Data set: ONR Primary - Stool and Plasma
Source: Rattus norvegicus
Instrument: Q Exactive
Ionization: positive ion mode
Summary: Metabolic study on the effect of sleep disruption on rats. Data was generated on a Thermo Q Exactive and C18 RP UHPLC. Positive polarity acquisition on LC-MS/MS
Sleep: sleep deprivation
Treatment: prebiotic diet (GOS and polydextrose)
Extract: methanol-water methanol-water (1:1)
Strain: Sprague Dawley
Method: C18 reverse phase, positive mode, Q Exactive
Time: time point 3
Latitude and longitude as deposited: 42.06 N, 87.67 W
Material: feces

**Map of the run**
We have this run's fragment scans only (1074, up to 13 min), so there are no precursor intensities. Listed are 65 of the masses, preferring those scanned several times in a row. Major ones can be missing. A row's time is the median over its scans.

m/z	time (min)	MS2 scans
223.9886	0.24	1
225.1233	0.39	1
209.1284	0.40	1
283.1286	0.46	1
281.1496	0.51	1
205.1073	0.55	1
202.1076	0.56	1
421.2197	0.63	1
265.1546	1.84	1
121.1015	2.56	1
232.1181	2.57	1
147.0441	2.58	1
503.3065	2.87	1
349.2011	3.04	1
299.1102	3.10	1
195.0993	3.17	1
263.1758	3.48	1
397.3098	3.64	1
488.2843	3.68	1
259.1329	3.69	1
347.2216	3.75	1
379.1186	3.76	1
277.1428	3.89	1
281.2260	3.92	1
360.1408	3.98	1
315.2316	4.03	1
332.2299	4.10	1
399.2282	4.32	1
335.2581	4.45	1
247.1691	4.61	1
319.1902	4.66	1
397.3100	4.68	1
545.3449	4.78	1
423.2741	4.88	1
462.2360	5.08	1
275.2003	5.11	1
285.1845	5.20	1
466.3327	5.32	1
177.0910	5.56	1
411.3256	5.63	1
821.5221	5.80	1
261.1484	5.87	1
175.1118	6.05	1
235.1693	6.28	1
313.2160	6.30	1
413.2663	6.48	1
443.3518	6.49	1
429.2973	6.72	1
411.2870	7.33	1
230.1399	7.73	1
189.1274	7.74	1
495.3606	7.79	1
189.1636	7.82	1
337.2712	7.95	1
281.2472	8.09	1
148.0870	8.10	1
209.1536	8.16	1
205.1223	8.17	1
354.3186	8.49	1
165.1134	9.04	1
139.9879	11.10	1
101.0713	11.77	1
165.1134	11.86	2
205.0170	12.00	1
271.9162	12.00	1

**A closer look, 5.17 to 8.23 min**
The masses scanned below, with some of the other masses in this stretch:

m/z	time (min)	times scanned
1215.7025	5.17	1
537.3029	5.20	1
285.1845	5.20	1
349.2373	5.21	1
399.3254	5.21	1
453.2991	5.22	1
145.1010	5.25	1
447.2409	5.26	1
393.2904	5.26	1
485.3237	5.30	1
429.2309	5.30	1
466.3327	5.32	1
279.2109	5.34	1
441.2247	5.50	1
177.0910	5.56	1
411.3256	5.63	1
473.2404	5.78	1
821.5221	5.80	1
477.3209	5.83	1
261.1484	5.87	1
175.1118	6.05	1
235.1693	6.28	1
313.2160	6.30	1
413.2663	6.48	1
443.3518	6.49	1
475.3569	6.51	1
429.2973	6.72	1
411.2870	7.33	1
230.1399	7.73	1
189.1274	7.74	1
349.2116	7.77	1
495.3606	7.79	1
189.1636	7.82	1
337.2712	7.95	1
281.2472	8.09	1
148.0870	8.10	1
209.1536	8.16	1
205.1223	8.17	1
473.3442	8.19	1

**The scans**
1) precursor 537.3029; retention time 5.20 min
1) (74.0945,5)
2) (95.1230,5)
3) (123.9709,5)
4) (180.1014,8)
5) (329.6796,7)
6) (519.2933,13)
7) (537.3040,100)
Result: Best ion formula, uncertain: C27H46NaO9+. This scan alone may not settle the call.

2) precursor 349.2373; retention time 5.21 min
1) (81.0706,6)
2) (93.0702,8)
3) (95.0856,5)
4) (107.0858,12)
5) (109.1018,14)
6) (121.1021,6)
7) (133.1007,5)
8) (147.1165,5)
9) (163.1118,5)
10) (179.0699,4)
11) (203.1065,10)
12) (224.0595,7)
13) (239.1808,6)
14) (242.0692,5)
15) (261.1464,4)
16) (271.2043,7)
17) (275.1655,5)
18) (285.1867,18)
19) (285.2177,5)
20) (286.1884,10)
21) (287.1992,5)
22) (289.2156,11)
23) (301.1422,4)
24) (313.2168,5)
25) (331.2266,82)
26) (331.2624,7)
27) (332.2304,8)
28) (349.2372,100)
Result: Likely formula C21H32O4 ([M+H]+, ion C21H33O4+).
Assigned peaks: 349.2372 C21H33O4+ precursor; 331.2266 C21H31O3+ loss of H2O; 313.2168 C21H29O2+ loss of 2 H2O; 275.1655 C17H23O3+ loss of C4H10O; 203.1065 C13H15O2+; 179.0699 C10H11O3+; 163.1118 C11H15O+; 147.1165 C11H15+; 133.1007 C10H13+; 121.1021 C9H13+; 109.1018 C8H13+; 107.0858 C8H11+; 95.0856 C7H11+; 93.0702 C7H9+; 81.0706 C6H9+
Chance of each structure for C21H32O4 [M+H]+: Alfadolone, CC12CC(=O)C3C(CCC4CC(O)CCC43C)C1CCC2C(=O)CO 0.37; CC(=O)C1(O)CCC2C3CCC4CC(O)CCC4(C)C3C(=O)CC21C 0.06; other 0.57

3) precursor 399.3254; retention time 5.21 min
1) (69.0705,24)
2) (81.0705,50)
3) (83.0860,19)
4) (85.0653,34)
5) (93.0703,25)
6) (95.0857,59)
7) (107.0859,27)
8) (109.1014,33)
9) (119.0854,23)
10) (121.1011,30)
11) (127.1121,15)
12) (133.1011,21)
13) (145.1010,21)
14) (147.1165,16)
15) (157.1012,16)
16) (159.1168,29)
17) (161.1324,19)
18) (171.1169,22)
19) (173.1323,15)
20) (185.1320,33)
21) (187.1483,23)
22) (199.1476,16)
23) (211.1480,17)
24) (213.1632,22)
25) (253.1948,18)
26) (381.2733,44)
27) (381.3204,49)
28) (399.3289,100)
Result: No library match. Formula: undetermined. By mass alone: 173.1323 C13H17+, 171.1169 C13H15+, 161.1324 C12H17+, 159.1168 C12H15+, 157.1012 C12H13+, 145.1010 C11H13+, 133.1011 C10H13+, 127.1121 C8H15O+, 121.1011 C9H13+, 119.0854 C9H11+, 109.1014 C8H13+, 107.0859 C8H11+, 95.0857 C7H11+, 93.0703 C7H9+, 85.0653 C5H9O+, 83.0860 C6H11+, 81.0705 C6H9+.

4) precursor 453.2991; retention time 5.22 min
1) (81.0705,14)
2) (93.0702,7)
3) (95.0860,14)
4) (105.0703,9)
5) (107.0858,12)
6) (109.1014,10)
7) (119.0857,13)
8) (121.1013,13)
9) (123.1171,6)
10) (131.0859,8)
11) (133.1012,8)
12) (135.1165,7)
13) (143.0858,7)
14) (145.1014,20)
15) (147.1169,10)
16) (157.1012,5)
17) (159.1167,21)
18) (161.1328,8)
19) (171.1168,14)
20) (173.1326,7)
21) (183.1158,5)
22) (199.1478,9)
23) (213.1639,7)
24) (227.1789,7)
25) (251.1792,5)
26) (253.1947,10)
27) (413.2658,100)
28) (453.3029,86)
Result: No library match. Formula: undetermined. By mass alone: 173.1326 C13H17+, 171.1168 C13H15+, 161.1328 C12H17+, 159.1167 C12H15+, 147.1169 C11H15+, 145.1014 C11H13+, 143.0858 C11H11+, 135.1165 C10H15+, 133.1012 C10H13+, 131.0859 C10H11+, 123.1171 C9H15+, 121.1013 C9H13+, 119.0857 C9H11+, 109.1014 C8H13+, 107.0858 C8H11+, 105.0703 C8H9+, 95.0860 C7H11+, 93.0702 C7H9+, 81.0705 C6H9+.

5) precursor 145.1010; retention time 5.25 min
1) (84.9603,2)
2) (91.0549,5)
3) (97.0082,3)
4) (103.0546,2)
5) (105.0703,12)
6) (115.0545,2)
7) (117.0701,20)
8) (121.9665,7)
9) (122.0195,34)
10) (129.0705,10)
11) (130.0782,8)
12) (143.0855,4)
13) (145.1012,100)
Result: The ion is C11H13+.
Assigned peaks: 145.1012 C11H13+ precursor; 130.0782 C10H10+•; 129.0705 C10H9+ loss of CH4; 117.0701 C9H9+ loss of C2H4; 115.0545 C9H7+ loss of C2H6; 105.0703 C8H9+ loss of C3H4; 103.0546 C8H7+ loss of C3H6; 91.0549 C7H7+ loss of C4H6
Chance of each structure for C11H14O [M+H-H2O]+: 4-methyl-1,2,3,4-tetrahydronaphthalen-1-ol, CC1CCC(O)c2ccccc21 0.04; 1-methyl-3,4-dihydro-2H-naphthalen-1-ol, CC1(O)CCCc2ccccc21 0.04; 2,2-dimethyl-1,3-dihydroinden-1-ol, CC1(C)Cc2ccccc2C1O 0.03; other 0.89

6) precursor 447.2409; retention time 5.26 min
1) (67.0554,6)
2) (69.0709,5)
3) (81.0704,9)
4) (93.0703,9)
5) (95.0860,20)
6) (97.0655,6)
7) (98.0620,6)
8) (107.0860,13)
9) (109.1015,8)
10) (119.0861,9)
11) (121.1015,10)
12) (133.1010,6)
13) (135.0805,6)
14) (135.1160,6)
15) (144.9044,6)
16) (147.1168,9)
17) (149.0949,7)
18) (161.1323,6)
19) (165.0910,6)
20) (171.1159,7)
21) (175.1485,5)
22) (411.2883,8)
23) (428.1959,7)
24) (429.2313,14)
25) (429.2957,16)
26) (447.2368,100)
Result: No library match. Formula: undetermined. Precursor loses H2O to 429.2313. By mass alone: 161.1323 C12H17+, 147.1168 C11H15+, 135.0805 C9H11O+, 133.1010 C10H13+, 121.1015 C9H13+, 119.0861 C9H11+, 109.1015 C8H13+, 107.0860 C8H11+, 95.0860 C7H11+, 93.0703 C7H9+, 81.0704 C6H9+.

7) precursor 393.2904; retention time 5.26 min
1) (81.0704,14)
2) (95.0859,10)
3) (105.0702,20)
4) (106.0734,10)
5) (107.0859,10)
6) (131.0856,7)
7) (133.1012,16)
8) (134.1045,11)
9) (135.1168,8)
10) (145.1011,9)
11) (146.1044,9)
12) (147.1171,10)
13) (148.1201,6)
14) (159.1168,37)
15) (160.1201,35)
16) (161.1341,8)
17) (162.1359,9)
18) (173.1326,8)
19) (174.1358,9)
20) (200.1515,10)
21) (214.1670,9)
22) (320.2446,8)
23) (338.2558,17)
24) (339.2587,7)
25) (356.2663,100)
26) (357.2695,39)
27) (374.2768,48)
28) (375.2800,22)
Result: Best ion formula, uncertain: C24H39O4+. The selected precursor is its M+2 isotope peak.

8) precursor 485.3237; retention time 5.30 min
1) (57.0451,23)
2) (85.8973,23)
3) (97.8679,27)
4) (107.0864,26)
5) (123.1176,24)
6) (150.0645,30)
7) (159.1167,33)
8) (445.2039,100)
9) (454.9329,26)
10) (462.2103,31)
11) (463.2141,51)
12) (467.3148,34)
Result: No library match. Formula: undetermined. Precursor loses H2O to 467.3148. By mass alone: 159.1167 C12H15+, 57.0451 C2H5N2+.

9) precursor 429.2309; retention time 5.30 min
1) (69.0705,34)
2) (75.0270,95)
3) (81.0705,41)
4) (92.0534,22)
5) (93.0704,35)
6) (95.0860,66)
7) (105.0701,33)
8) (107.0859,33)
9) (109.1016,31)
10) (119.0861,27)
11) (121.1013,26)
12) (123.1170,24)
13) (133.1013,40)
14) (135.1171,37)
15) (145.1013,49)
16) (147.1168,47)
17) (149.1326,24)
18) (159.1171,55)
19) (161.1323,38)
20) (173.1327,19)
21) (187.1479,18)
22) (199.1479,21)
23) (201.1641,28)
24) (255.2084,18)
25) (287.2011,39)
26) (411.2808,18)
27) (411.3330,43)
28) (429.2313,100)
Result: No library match. Formula: undetermined. By mass alone: 173.1327 C13H17+, 161.1323 C12H17+, 159.1171 C12H15+, 149.1326 C11H17+, 147.1168 C11H15+, 145.1013 C11H13+, 135.1171 C10H15+, 133.1013 C10H13+, 123.1170 C9H15+, 121.1013 C9H13+, 119.0861 C9H11+, 109.1016 C8H13+, 107.0859 C8H11+, 105.0701 C8H9+, 95.0860 C7H11+, 93.0704 C7H9+, 81.0705 C6H9+.

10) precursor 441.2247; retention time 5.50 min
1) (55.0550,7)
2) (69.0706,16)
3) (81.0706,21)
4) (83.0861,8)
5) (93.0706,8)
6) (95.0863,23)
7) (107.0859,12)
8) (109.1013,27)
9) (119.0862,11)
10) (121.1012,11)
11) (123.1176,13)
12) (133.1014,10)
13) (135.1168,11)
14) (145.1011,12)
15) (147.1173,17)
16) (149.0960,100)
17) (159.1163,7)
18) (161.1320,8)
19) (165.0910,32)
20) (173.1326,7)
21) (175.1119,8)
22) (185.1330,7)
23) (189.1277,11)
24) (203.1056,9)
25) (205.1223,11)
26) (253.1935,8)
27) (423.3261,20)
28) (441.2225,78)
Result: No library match. Ranked ion formulas (unconfirmed): C19H38O9P+ 0.44. By mass alone: 173.1326 C13H17+, 149.0960 C10H13O+, 147.1173 C11H15+, 145.1011 C11H13+, 135.1168 C10H15+, 133.1014 C10H13+, 121.1012 C9H13+, 119.0862 C9H11+, 109.1013 C8H13+, 107.0859 C8H11+, 83.0861 C6H11+.

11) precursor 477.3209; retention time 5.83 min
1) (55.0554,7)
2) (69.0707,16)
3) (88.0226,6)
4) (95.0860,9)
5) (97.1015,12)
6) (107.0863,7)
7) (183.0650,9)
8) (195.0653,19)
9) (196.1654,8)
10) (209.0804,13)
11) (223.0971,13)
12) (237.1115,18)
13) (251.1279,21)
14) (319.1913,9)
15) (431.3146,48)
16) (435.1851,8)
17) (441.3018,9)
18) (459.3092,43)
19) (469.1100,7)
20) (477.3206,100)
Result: The ion is C28H45O6+.
Assigned peaks: 477.3206 C28H45O6+ precursor; 441.3018 C28H41O4+ loss of 2 H2O; 319.1913 C19H27O4+; 251.1279 C14H19O4+; 237.1115 C13H17O4+; 223.0971 C12H15O4+; 209.0804 C11H13O4+; 195.0653 C10H11O4+; 183.0650 C9H11O4+; 107.0863 C8H11+; 97.1015 C7H13+; 95.0860 C7H11+; 69.0707 C5H9+

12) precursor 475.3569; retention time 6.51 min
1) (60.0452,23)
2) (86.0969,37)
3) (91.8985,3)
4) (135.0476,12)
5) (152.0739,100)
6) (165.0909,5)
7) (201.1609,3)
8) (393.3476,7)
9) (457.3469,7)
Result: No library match. Ranked ion formulas (unconfirmed): C25H51N2O4S+ 0.13. By mass alone: 86.0969 C5H12N+.

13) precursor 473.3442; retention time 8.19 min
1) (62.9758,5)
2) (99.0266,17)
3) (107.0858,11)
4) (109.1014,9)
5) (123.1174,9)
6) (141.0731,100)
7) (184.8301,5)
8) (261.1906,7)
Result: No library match. Ranked ion formulas (unconfirmed): C30H49O2S+ 0.09. By mass alone: 123.1174 C9H15+, 109.1014 C8H13+, 107.0858 C8H11+.

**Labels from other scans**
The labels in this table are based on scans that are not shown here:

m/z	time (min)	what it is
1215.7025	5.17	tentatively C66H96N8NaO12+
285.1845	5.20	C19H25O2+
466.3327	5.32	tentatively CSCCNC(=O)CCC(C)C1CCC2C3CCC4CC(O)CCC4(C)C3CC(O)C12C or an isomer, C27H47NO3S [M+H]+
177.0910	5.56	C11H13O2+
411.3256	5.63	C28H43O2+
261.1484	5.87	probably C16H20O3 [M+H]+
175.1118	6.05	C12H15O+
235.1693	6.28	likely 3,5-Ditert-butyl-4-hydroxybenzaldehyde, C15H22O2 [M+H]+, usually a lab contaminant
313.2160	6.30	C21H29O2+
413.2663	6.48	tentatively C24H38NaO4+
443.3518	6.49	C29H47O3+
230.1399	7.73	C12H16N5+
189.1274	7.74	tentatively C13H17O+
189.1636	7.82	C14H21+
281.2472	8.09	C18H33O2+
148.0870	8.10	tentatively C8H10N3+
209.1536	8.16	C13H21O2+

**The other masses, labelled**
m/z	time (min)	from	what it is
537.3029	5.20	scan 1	tentatively C27H46NaO9+
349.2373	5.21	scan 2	probably C21H32O4 [M+H]+
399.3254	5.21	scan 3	unknown
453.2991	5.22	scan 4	unknown
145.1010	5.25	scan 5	C11H13+
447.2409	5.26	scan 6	unknown
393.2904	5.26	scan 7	perhaps an isotope peak of C24H39O4+
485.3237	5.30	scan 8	unknown
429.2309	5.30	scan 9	unknown
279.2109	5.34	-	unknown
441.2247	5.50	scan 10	unknown
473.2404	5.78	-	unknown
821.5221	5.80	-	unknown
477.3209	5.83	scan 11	C28H45O6+
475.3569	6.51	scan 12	unknown
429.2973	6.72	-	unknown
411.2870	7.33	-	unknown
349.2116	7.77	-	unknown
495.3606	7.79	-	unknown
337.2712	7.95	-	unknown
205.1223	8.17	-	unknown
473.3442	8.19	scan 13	unknown